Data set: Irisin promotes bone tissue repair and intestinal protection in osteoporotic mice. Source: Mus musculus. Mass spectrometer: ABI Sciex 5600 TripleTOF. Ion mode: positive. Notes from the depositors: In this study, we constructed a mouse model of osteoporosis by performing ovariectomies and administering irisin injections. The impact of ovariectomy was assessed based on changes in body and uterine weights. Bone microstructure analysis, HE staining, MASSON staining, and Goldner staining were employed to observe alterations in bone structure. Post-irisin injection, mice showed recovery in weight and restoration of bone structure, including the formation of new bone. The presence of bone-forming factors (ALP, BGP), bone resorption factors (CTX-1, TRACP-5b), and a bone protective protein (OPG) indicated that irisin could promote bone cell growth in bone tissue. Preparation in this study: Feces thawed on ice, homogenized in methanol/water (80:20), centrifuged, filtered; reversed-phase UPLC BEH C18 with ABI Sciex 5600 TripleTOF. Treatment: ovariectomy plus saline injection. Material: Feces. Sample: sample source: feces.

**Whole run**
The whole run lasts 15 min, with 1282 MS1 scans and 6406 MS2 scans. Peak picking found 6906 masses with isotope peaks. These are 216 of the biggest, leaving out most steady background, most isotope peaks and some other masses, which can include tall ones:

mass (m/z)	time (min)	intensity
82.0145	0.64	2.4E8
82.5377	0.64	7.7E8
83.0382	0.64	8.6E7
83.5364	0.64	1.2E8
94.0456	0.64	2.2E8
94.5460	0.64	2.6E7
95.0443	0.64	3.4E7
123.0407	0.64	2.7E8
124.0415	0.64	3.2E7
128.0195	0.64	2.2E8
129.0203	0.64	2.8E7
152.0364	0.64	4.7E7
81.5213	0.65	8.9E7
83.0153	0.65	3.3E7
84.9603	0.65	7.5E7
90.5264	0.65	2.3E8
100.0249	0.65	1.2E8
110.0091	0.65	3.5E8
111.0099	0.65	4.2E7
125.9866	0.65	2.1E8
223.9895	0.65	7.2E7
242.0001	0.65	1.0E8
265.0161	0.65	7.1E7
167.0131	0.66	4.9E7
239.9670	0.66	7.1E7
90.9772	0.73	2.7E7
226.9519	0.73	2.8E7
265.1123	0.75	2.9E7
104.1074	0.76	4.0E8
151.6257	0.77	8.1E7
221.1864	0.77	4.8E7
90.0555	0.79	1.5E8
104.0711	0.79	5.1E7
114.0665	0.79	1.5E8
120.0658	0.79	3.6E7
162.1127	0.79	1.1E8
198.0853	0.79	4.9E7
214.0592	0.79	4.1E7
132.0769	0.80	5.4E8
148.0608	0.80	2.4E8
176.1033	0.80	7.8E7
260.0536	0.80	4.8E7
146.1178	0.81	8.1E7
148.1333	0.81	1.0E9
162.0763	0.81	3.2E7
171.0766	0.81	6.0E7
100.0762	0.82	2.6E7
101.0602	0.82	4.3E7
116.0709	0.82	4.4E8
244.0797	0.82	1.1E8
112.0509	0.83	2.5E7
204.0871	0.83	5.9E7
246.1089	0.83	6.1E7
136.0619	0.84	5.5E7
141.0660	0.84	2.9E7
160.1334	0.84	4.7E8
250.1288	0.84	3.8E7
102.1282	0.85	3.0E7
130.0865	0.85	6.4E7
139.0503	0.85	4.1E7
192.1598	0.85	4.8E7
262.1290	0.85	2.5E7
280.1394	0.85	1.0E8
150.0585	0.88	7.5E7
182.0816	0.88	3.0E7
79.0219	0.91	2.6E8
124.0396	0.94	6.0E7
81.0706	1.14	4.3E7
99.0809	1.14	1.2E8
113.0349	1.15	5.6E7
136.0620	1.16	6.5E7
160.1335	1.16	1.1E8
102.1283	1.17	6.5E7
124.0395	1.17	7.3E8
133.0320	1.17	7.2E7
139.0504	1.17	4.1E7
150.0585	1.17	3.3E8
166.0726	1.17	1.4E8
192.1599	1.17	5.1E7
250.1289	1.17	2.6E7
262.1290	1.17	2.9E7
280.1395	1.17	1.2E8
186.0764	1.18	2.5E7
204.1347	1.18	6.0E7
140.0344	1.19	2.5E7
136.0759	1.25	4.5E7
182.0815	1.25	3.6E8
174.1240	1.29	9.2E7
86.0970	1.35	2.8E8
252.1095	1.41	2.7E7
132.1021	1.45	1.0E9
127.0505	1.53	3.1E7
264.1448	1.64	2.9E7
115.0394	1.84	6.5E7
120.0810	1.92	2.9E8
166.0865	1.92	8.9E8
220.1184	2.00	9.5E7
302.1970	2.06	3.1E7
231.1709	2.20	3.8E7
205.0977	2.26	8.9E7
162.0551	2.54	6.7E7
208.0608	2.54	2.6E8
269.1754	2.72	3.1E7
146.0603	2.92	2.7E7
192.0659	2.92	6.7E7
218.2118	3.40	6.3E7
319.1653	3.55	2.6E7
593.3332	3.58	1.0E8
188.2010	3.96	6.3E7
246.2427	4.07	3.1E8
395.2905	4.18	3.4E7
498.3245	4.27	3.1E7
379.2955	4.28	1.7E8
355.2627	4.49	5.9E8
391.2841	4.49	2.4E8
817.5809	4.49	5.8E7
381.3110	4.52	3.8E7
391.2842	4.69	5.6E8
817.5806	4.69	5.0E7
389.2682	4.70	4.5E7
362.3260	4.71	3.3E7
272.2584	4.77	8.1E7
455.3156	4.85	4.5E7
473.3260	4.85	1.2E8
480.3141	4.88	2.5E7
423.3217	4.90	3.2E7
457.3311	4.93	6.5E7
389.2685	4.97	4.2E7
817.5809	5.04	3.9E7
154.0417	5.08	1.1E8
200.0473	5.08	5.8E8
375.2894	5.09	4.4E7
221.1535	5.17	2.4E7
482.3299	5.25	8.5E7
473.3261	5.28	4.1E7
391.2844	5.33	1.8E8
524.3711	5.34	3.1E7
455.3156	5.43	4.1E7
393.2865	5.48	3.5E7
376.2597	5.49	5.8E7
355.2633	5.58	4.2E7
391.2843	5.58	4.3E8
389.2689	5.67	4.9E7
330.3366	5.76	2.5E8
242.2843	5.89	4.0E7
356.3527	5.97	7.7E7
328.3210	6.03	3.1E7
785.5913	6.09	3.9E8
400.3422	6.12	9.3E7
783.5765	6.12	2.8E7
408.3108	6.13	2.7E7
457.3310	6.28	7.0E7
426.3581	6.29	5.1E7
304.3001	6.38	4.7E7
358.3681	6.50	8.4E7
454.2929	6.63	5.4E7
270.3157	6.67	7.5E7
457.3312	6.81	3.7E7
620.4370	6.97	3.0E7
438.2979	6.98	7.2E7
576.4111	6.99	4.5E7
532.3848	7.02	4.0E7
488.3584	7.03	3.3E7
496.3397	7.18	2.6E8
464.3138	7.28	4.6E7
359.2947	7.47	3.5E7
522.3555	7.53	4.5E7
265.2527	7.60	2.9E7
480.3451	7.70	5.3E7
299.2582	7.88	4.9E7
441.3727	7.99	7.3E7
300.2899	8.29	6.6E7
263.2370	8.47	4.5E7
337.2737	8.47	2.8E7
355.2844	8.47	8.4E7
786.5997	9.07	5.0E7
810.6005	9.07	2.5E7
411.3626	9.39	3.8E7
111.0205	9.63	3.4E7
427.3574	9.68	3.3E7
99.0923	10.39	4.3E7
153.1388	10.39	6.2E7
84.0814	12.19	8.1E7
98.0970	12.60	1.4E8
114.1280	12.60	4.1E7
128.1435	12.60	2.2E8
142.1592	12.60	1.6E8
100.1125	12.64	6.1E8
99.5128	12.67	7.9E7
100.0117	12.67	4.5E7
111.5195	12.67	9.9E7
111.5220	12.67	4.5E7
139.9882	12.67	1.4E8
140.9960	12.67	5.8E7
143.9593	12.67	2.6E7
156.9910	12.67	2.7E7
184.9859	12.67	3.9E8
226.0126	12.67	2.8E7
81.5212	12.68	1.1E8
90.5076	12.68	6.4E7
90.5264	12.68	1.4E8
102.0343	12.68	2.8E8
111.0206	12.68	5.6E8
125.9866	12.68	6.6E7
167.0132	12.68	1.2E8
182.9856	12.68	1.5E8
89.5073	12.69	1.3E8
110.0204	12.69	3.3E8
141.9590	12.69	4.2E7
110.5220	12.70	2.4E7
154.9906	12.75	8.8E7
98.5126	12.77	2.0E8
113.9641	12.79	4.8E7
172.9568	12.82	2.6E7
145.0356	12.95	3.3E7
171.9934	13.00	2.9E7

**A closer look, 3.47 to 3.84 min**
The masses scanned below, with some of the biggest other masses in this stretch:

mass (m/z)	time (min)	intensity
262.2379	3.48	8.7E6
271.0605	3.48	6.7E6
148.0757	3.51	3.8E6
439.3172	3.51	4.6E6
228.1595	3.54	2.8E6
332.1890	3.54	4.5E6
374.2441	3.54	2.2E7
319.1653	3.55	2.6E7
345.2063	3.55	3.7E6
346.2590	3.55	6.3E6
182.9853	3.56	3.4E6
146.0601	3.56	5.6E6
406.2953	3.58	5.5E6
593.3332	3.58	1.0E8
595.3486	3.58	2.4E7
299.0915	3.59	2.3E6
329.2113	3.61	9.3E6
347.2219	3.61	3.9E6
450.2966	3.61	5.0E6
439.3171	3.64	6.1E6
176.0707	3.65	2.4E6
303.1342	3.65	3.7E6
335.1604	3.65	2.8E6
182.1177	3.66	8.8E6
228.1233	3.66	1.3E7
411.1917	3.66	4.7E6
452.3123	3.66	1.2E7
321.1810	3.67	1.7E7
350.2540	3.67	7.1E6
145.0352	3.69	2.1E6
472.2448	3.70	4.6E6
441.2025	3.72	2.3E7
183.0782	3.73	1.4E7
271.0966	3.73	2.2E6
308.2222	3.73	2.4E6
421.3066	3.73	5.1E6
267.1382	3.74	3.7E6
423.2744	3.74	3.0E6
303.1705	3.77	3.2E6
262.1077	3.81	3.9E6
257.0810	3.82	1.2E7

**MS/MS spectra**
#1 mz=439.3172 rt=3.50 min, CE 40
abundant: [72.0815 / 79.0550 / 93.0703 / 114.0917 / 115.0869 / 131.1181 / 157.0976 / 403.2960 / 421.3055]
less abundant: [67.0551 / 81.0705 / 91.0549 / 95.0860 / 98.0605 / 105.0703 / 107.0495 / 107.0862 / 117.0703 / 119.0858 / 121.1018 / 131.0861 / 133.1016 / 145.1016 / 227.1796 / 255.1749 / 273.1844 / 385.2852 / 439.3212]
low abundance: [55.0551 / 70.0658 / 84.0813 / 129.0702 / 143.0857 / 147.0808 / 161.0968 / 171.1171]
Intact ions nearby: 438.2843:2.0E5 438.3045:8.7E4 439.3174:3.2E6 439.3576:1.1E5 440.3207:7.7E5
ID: Ion C24H43N2O5+, likely [M+H]+ of C24H42N2O5; structure open. Estimated probability 0.86.
Fragment ions: m/z 439.3212 C24H43N2O5+ (precursor) | m/z 403.2960 C24H39N2O3+ loss of 2 H2O | m/z 385.2852 C24H37N2O2+ loss of 3 H2O | m/z 227.1796 C17H23+ | m/z 171.1171 C13H15+ | m/z 161.0968 C11H13O+ | m/z 157.0976 C7H13N2O2+ | m/z 147.0808 C10H11O+ | m/z 145.1016 C11H13+ | m/z 143.0857 C11H11+ | m/z 133.1016 C10H13+ | m/z 131.1181 C6H15N2O+ | m/z 131.0861 C10H11+ | m/z 129.0702 C10H9+ | m/z 121.1018 C9H13+ | m/z 119.0858 C9H11+ | m/z 117.0703 C9H9+ | m/z 115.0869 C5H11N2O+ | m/z 114.0917 C6H12NO+ | m/z 107.0862 C8H11+ | m/z 107.0495 C7H7O+ | m/z 105.0703 C8H9+ | m/z 98.0605 C5H8NO+ | m/z 95.0860 C7H11+ | m/z 93.0703 C7H9+ | m/z 91.0549 C7H7+ | m/z 84.0813 C5H10N+ | m/z 81.0705 C6H9+ | m/z 79.0550 C6H7+ | m/z 72.0815 C4H10N+ | m/z 70.0658 C4H8N+ | m/z 67.0551 C5H7+ | m/z 55.0551 C4H7+

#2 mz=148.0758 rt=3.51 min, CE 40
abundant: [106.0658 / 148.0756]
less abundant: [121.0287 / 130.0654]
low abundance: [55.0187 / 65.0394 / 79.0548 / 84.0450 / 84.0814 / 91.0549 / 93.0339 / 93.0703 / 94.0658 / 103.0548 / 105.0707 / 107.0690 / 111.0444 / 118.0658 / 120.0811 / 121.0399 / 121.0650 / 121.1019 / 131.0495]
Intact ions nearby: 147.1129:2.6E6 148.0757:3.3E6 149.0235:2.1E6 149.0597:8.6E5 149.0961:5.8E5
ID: Ion formula C9H10NO+; adduct and structure open. Estimated probability 1.00. Class: Quinolines and derivatives.
Fragment ions: m/z 148.0756 C9H10NO+ (precursor) | m/z 131.0495 C9H7O+ loss of NH3 | m/z 130.0654 C9H8N+ loss of H2O | m/z 120.0811 C8H10N+ loss of CO | m/z 106.0658 C7H8N+ loss of C2H2O | m/z 103.0548 C8H7+ loss of CH3NO | m/z 94.0658 C6H8N+ loss of C3H2O | m/z 93.0703 C7H9+ loss of C2HNO | m/z 93.0339 C6H5O+ loss of C3H5N | m/z 84.0450 C4H6NO+ loss of C5H4 | m/z 65.0394 C5H5+ loss of C4H5NO | m/z 55.0187 C3H3O+ loss of C6H7N

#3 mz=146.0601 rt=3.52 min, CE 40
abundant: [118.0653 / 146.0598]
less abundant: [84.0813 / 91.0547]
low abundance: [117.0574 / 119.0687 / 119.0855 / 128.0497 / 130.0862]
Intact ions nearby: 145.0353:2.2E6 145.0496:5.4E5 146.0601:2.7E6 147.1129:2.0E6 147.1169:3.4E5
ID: Ion formula C9H8NO+; adduct and structure open. Estimated probability 1.00.
Fragment ions: m/z 146.0598 C9H8NO+ (precursor) | m/z 128.0497 C9H6N+ loss of H2O | m/z 118.0653 C8H8N+ loss of CO | m/z 91.0547 C7H7+ loss of C2HNO

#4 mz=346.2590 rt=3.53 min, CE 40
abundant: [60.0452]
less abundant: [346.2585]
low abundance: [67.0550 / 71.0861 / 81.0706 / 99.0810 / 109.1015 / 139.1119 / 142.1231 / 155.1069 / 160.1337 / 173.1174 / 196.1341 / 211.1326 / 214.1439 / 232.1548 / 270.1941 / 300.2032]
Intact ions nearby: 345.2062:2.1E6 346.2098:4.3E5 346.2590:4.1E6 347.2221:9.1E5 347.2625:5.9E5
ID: Formula C18H35NO5 ([M+H]+), rings plus double bonds: 2. No structure assigned.
Fragment ions: m/z 346.2585 C18H36NO5+ (precursor) | m/z 232.1548 C11H22NO4+ | m/z 173.1174 C9H17O3+ | m/z 160.1337 C8H18NO2+ | m/z 142.1231 C8H16NO+ | m/z 60.0452 C2H6NO+

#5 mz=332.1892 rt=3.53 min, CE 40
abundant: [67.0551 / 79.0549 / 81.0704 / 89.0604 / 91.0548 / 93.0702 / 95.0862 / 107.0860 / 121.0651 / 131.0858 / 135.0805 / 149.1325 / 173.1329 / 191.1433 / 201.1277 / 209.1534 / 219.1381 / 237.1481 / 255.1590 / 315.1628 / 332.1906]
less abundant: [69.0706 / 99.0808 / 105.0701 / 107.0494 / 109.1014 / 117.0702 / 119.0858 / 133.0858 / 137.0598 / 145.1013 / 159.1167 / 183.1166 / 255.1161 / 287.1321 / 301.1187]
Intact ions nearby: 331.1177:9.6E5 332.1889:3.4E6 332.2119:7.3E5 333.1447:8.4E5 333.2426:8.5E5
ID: Ion formula C16H30NO4S+; adduct and structure open. Estimated probability 0.90.
Fragment ions: m/z 332.1906 C16H30NO4S+ (precursor) | m/z 315.1628 C16H27O4S+ loss of NH3 | m/z 287.1321 C14H23O4S+ loss of C2H7N | m/z 255.1590 C14H23O4+ loss of C2H7NS | m/z 219.1381 C14H19O2+ | m/z 201.1277 C14H17O+ | m/z 191.1433 C13H19O+ | m/z 183.1166 C14H15+ | m/z 173.1329 C13H17+ | m/z 159.1167 C12H15+ | m/z 149.1325 C11H17+ | m/z 145.1013 C11H13+ | m/z 137.0598 C8H9O2+ | m/z 135.0805 C9H11O+ | m/z 131.0858 C10H11+ | m/z 121.0651 C8H9O+ | m/z 119.0858 C9H11+ | m/z 117.0702 C9H9+ | m/z 109.1014 C8H13+ | m/z 107.0860 C8H11+ | m/z 107.0494 C7H7O+ | m/z 105.0701 C8H9+ | m/z 99.0808 C6H11O+ | m/z 95.0862 C7H11+ | m/z 93.0702 C7H9+ | m/z 91.0548 C7H7+ | m/z 81.0704 C6H9+ | m/z 79.0549 C6H7+ | m/z 69.0706 C5H9+ | m/z 67.0551 C5H7+

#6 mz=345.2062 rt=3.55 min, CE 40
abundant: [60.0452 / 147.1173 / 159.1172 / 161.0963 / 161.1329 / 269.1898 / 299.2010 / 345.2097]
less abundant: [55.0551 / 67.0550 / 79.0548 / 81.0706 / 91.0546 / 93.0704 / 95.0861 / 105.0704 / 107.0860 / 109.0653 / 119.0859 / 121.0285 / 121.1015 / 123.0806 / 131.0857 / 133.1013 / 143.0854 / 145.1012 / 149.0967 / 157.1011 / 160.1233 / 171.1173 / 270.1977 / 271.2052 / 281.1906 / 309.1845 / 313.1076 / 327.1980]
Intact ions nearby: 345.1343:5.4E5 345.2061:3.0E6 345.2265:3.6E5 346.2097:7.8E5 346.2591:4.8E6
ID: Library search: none. No confident formula. Losses from the precursor: CH2O2 to 299.2010, CH2O2 + H2O to 281.1906. Low-mass fragments fit 171.1173 C13H15+, 161.1329 C12H17+, 159.1172 C12H15+, 157.1011 C12H13+, 149.0967 C10H13O+, 147.1173 C11H15+, 145.1012 C11H13+, 143.0854 C11H11+, 133.1013 C10H13+, 131.0857 C10H11+, 121.1015 C9H13+, 119.0859 C9H11+, 109.0653 C7H9O+, 107.0860 C8H11+, 105.0704 C8H9+, 95.0861 C7H11+, 93.0704 C7H9+, 91.0546 C7H7+, 81.0706 C6H9+, 79.0548 C6H7+, 67.0550 C5H7+, 60.0452 C2H6NO+, 55.0551 C4H7+. Often a marker: 91.0546 (benzyl or tropylium); isomers are possible.

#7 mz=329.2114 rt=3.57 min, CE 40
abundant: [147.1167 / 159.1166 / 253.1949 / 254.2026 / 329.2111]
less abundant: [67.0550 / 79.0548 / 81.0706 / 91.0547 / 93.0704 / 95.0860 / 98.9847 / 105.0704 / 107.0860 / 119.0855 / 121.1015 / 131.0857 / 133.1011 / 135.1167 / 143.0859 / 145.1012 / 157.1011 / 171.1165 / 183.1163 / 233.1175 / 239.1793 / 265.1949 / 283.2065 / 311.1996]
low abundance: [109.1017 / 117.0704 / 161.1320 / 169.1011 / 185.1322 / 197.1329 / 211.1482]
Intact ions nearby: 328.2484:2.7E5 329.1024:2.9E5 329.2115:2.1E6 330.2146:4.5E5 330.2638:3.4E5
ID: Ion formula C21H29O3+; adduct and structure open. Estimated probability 1.00. Class: Steroids and steroid derivatives.
Fragment ions: m/z 329.2111 C21H29O3+ (precursor) | m/z 283.2065 C20H27O+ loss of CH2O2 | m/z 265.1949 C20H25+ loss of CH2O2 + H2O | m/z 239.1793 C18H23+ loss of C3H6O3 | m/z 233.1175 C14H17O3+ loss of C7H12 | m/z 211.1482 C16H19+ | m/z 197.1329 C15H17+ | m/z 185.1322 C14H17+ | m/z 169.1011 C13H13+ | m/z 159.1166 C12H15+ | m/z 157.1011 C12H13+ | m/z 147.1167 C11H15+ | m/z 145.1012 C11H13+ | m/z 143.0859 C11H11+ | m/z 135.1167 C10H15+ | m/z 133.1011 C10H13+ | m/z 131.0857 C10H11+ | m/z 121.1015 C9H13+ | m/z 119.0855 C9H11+ | m/z 117.0704 C9H9+ | m/z 109.1017 C8H13+ | m/z 107.0860 C8H11+ | m/z 105.0704 C8H9+ | m/z 95.0860 C7H11+ | m/z 93.0704 C7H9+ | m/z 91.0547 C7H7+ | m/z 81.0706 C6H9+ | m/z 79.0548 C6H7+ | m/z 67.0550 C5H7+

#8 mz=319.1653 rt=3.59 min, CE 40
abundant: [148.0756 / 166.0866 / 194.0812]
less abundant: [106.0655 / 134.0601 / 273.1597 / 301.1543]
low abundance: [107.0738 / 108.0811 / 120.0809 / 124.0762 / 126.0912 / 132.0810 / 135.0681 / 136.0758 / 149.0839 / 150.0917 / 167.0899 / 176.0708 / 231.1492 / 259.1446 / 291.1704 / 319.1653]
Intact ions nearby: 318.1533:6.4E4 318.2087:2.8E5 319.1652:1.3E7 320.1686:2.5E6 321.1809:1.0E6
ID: Ion C17H23N2O4+, likely [M+H]+ of C17H22N2O4; structure open. Estimated probability 0.86.
Fragment ions: m/z 319.1653 C17H23N2O4+ (precursor) | m/z 291.1704 C16H23N2O3+ loss of CO | m/z 273.1597 C16H21N2O2+ loss of CH2O2 | m/z 194.0812 C10H12NO3+ | m/z 176.0708 C10H10NO2+ | m/z 166.0866 C9H12NO2+ | m/z 148.0756 C9H10NO+ | m/z 136.0758 C8H10NO+ | m/z 134.0601 C8H8NO+ | m/z 132.0810 C9H10N+ | m/z 124.0762 C7H10NO+ | m/z 106.0655 C7H8N+

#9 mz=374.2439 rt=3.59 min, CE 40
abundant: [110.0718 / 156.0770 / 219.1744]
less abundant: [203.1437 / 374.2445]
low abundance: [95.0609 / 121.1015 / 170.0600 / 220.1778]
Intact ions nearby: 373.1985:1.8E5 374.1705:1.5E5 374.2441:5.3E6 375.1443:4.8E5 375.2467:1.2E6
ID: Ion C21H32N3O3+, likely [M+H]+ of C21H31N3O3; structure open. Estimated probability 0.98. Class: Carboxylic acids and derivatives.
Fragment ions: m/z 374.2445 C21H32N3O3+ (precursor) | m/z 219.1744 C15H23O+ | m/z 203.1437 C14H19O+ | m/z 170.0600 C11H8NO+ | m/z 156.0770 C6H10N3O2+ | m/z 110.0718 C5H8N3+
Candidates for C21H31N3O3 [M+H]+, with the chance of each: 20% CC(C)(C)c1cc(CNC(Cc2cnc[nH]2)C(=O)O)cc(C(C)(C)C)c1O (in silico) | 80% something else

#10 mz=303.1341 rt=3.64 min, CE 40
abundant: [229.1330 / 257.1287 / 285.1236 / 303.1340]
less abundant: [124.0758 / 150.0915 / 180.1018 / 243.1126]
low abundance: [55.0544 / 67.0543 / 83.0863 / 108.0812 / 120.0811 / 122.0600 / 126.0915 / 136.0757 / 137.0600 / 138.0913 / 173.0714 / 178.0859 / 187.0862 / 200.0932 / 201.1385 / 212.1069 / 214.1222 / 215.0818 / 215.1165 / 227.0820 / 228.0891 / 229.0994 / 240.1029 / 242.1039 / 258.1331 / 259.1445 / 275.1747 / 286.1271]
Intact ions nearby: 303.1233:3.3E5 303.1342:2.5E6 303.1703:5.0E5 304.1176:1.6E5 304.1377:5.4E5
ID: Ion C16H19N2O4+, likely [M+H]+ of C16H18N2O4; structure open. Estimated probability 0.81.
Fragment ions: m/z 303.1340 C16H19N2O4+ (precursor) | m/z 285.1236 C16H17N2O3+ loss of H2O | m/z 257.1287 C15H17N2O2+ loss of CH2O2 | m/z 215.0818 C12H11N2O2+ loss of C4H8O2 | m/z 212.1069 C14H14NO+ loss of C2H5NO3 | m/z 201.1385 C13H17N2+ | m/z 180.1018 C10H14NO2+ | m/z 178.0859 C10H12NO2+ | m/z 150.0915 C9H12NO+ | m/z 138.0913 C8H12NO+ | m/z 137.0600 C8H9O2+ | m/z 136.0757 C8H10NO+ | m/z 126.0915 C7H12NO+ | m/z 124.0758 C7H10NO+ | m/z 108.0812 C7H10N+ | m/z 83.0863 C6H11+ | m/z 55.0544 C4H7+

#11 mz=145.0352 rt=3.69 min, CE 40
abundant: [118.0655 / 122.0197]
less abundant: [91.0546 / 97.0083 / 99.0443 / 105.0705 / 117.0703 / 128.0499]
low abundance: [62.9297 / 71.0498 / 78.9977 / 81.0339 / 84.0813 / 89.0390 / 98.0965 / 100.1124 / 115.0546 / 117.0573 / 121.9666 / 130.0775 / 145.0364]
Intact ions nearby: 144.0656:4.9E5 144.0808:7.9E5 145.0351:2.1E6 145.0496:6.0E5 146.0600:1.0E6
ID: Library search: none. No confident formula.

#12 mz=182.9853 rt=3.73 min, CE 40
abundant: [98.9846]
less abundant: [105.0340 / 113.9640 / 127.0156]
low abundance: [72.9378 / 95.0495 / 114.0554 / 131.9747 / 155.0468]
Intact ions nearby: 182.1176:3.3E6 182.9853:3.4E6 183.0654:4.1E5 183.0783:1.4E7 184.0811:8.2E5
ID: Likely inorganic or metal-containing ion. Estimated probability 0.80. The spectrum may be mixed.

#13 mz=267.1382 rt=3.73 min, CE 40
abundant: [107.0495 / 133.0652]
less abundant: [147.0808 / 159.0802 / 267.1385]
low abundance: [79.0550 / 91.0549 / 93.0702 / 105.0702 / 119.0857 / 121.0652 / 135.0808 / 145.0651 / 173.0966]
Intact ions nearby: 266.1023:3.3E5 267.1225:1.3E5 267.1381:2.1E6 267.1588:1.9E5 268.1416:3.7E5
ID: Ion C18H19O2+, likely [M+H]+ of C18H18O2; structure open. Estimated probability 0.78.
Fragment ions: m/z 267.1385 C18H19O2+ (precursor) | m/z 173.0966 C12H13O+ loss of C6H6O | m/z 159.0802 C11H11O+ | m/z 147.0808 C10H11O+ | m/z 133.0652 C9H9O+ | m/z 121.0652 C8H9O+ | m/z 107.0495 C7H7O+ | m/z 105.0702 C8H9+
Candidates for C18H18O2 [M+H]+, with the chance of each: 8% 4b,5,6,10b,11,12-hexahydrochrysene-2,8-diol, Oc1ccc2c(c1)CCC1c3ccc(O)cc3CCC21 | 5% Oc1ccc2c(c1)CCC1(C2)Cc2ccc(O)cc2C1 | 4% Oc1ccc2c(c1)CC1(CC2)Cc2ccc(O)cc2C1 | 83% something else

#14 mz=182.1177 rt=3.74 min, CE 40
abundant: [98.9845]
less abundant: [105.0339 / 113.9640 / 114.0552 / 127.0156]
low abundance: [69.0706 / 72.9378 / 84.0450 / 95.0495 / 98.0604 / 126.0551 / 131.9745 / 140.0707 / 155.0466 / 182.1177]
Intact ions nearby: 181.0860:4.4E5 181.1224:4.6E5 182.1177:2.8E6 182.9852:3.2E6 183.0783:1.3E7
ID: Ion C10H16NO2+, likely [M+H]+ of C10H15NO2; structure open. Some main peaks are unassigned, so the spectrum may be mixed.

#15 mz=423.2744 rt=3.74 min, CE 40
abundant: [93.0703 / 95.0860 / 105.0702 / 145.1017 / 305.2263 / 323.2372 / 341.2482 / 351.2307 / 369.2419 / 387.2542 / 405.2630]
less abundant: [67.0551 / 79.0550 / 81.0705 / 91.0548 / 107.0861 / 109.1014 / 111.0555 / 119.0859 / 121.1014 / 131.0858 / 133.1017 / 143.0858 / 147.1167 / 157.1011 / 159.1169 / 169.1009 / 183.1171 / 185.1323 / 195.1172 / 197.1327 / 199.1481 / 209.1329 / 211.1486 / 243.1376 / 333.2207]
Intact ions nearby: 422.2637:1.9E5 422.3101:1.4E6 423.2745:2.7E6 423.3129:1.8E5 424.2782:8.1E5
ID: Ion C24H39O6+, likely [M+H]+ of C24H38O6; structure open. Estimated probability 0.96. Class: Steroids and steroid derivatives.
Fragment ions: m/z 387.2542 C24H35O4+ loss of 2 H2O | m/z 341.2482 C23H33O2+ | m/z 323.2372 C23H31O+ | m/z 305.2263 C23H29+ | m/z 211.1486 C16H19+ | m/z 209.1329 C16H17+ | m/z 199.1481 C15H19+ | m/z 197.1327 C15H17+ | m/z 195.1172 C15H15+ | m/z 185.1323 C14H17+ | m/z 183.1171 C14H15+ | m/z 169.1009 C13H13+ | m/z 159.1169 C12H15+ | m/z 157.1011 C12H13+ | m/z 147.1167 C11H15+ | m/z 145.1017 C11H13+ | m/z 143.0858 C11H11+ | m/z 133.1017 C10H13+ | m/z 131.0858 C10H11+ | m/z 121.1014 C9H13+ | m/z 119.0859 C9H11+ | m/z 109.1014 C8H13+ | m/z 107.0861 C8H11+ | m/z 105.0702 C8H9+ | m/z 95.0860 C7H11+ | m/z 93.0703 C7H9+ | m/z 91.0548 C7H7+ | m/z 81.0705 C6H9+ | m/z 79.0550 C6H7+ | m/z 67.0551 C5H7+
Candidates for C24H38O6 [M+H]+, with the chance of each: 9% CC(CCC(=O)O)C1CCC2C3C(=O)C(O)C4CC(O)CCC4(C)C3CC(O)C12C | 8% CC(CCC(=O)O)C1CCC2C3C(O)CC4CC(O)CCC4(C)C3C(=O)C(O)C12C | 83% something else

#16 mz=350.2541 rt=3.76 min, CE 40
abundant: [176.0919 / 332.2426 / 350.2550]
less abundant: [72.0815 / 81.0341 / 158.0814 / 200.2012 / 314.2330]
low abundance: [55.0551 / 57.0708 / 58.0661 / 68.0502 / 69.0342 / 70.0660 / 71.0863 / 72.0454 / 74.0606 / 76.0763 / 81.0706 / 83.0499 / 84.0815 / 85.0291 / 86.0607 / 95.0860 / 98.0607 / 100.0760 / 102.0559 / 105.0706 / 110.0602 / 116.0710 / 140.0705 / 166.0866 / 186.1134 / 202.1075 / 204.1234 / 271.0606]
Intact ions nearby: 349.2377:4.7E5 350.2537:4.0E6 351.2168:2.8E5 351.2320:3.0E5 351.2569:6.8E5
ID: Ion C17H36NO6+, likely [M+H]+ of C17H35NO6; structure open. Estimated probability 0.77.
Fragment ions: m/z 350.2550 C17H36NO6+ (precursor) | m/z 314.2330 C17H32NO4+ loss of 2 H2O | m/z 204.1234 C9H18NO4+ | m/z 200.2012 C12H26NO+ | m/z 176.0919 C7H14NO4+ | m/z 158.0814 C7H12NO3+ | m/z 110.0602 C6H8NO+ | m/z 81.0341 C5H5O+ | m/z 74.0606 C3H8NO+ | m/z 72.0815 C4H10N+ | m/z 71.0863 C5H11+ | m/z 70.0660 C4H8N+ | m/z 69.0342 C4H5O+ | m/z 58.0661 C3H8N+ | m/z 57.0708 C4H9+
Candidates for C17H35NO6 [M+H]+, with the chance of each: 10% CCCCCCCCOCCCN1C(O)C(O)C(O)C(O)C1CO (in silico) | 90% something else

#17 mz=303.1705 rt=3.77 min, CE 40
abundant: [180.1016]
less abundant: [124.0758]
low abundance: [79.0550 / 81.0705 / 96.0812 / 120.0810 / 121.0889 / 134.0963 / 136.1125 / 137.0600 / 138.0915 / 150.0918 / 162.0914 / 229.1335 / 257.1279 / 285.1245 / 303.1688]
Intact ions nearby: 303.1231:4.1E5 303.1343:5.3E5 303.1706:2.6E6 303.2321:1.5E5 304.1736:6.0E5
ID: Best ion formula, uncertain: C17H23N2O3+. May be an in-source fragment.

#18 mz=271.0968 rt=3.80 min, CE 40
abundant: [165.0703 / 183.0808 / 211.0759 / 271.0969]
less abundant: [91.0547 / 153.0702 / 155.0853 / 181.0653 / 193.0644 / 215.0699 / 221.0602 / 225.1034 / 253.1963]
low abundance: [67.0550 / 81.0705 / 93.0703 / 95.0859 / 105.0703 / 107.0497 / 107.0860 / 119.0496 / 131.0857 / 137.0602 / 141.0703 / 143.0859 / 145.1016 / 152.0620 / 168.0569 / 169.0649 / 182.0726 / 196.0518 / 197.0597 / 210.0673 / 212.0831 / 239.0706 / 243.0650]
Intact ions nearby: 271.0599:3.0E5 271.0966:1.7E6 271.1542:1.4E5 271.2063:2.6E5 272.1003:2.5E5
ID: Ion C16H15O4+, likely [M+H]+ of C16H14O4; structure open. Estimated probability 0.84.
Fragment ions: m/z 271.0969 C16H15O4+ (precursor) | m/z 239.0706 C15H11O3+ loss of CH4O | m/z 221.0602 C15H9O2+ | m/z 211.0759 C14H11O2+ loss of C2H4O2 | m/z 197.0597 C13H9O2+ loss of C3H6O2 | m/z 196.0518 C13H8O2+• | m/z 183.0808 C13H11O+ loss of C3H4O3 | m/z 182.0726 C13H10O+• | m/z 181.0653 C13H9O+ loss of C3H6O3 | m/z 169.0649 C12H9O+ | m/z 168.0569 C12H8O+• | m/z 165.0703 C13H9+ | m/z 155.0853 C12H11+ | m/z 153.0702 C12H9+ | m/z 143.0859 C11H11+ | m/z 141.0703 C11H9+ | m/z 137.0602 C8H9O2+ | m/z 131.0857 C10H11+ | m/z 119.0496 C8H7O+ | m/z 107.0860 C8H11+ | m/z 107.0497 C7H7O+ | m/z 105.0703 C8H9+ | m/z 93.0703 C7H9+ | m/z 91.0547 C7H7+ | m/z 81.0705 C6H9+ | m/z 67.0550 C5H7+
Candidates for C16H14O4 [M+H]+, with the chance of each: 9% COc1cc(C=Cc2ccc(O)c(C=O)c2)ccc1O | 4% COc1cc(C=Cc2ccc(O)cc2)cc(C=O)c1O (in silico) | 87% something else

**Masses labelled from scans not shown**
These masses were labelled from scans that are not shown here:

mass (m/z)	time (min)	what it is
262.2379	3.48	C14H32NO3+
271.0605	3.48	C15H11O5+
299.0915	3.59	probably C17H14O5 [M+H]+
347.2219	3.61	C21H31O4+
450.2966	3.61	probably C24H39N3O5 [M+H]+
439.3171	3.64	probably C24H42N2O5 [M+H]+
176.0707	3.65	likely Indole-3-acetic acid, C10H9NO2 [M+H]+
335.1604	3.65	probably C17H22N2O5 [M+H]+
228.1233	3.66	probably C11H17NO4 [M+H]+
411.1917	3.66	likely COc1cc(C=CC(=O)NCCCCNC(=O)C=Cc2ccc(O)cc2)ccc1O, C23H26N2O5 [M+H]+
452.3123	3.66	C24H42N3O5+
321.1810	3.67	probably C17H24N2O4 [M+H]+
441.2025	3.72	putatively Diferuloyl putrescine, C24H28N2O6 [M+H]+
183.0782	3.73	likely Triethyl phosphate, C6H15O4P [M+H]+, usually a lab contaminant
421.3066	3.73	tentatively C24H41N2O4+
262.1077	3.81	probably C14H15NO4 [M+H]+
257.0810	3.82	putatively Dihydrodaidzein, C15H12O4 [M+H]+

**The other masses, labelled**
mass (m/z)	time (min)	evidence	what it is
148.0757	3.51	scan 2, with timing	C9H10NO+, probably an in-source fragment of the molecule that gives 319.1653 (C17H22N2O4)
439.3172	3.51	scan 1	probably C24H42N2O5 [M+H]+
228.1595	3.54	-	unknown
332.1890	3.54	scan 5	C16H30NO4S+
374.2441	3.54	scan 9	probably C21H31N3O3 [M+H]+
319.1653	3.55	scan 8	probably C17H22N2O4 [M+H]+
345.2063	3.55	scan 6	unknown
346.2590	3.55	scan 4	probably C18H35NO5 [M+H]+
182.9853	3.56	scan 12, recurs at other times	probably an inorganic or metal-containing ion (perhaps background, or a peak's tail)
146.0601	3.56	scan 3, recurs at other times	C9H8NO+ (perhaps background, or a peak's tail)
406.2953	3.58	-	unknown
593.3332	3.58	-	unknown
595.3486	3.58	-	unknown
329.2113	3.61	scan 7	C21H29O3+
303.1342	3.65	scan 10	probably C16H18N2O4 [M+H]+
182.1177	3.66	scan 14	probably C10H15NO2 [M+H]+ (the spectrum may be mixed)
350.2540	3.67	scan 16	probably C17H35NO6 [M+H]+
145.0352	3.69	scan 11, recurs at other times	unknown (perhaps background, or a peak's tail)
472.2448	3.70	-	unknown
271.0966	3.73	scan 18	probably C16H14O4 [M+H]+
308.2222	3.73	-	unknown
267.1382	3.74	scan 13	probably C18H18O2 [M+H]+
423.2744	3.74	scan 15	probably C24H38O6 [M+H]+
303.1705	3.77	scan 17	tentatively C17H23N2O3+

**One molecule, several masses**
- At 3.55 min, 2 masses probably come from one molecule, C17H22N2O4: 319.1653 [M+H]+ and 148.0757 fragment.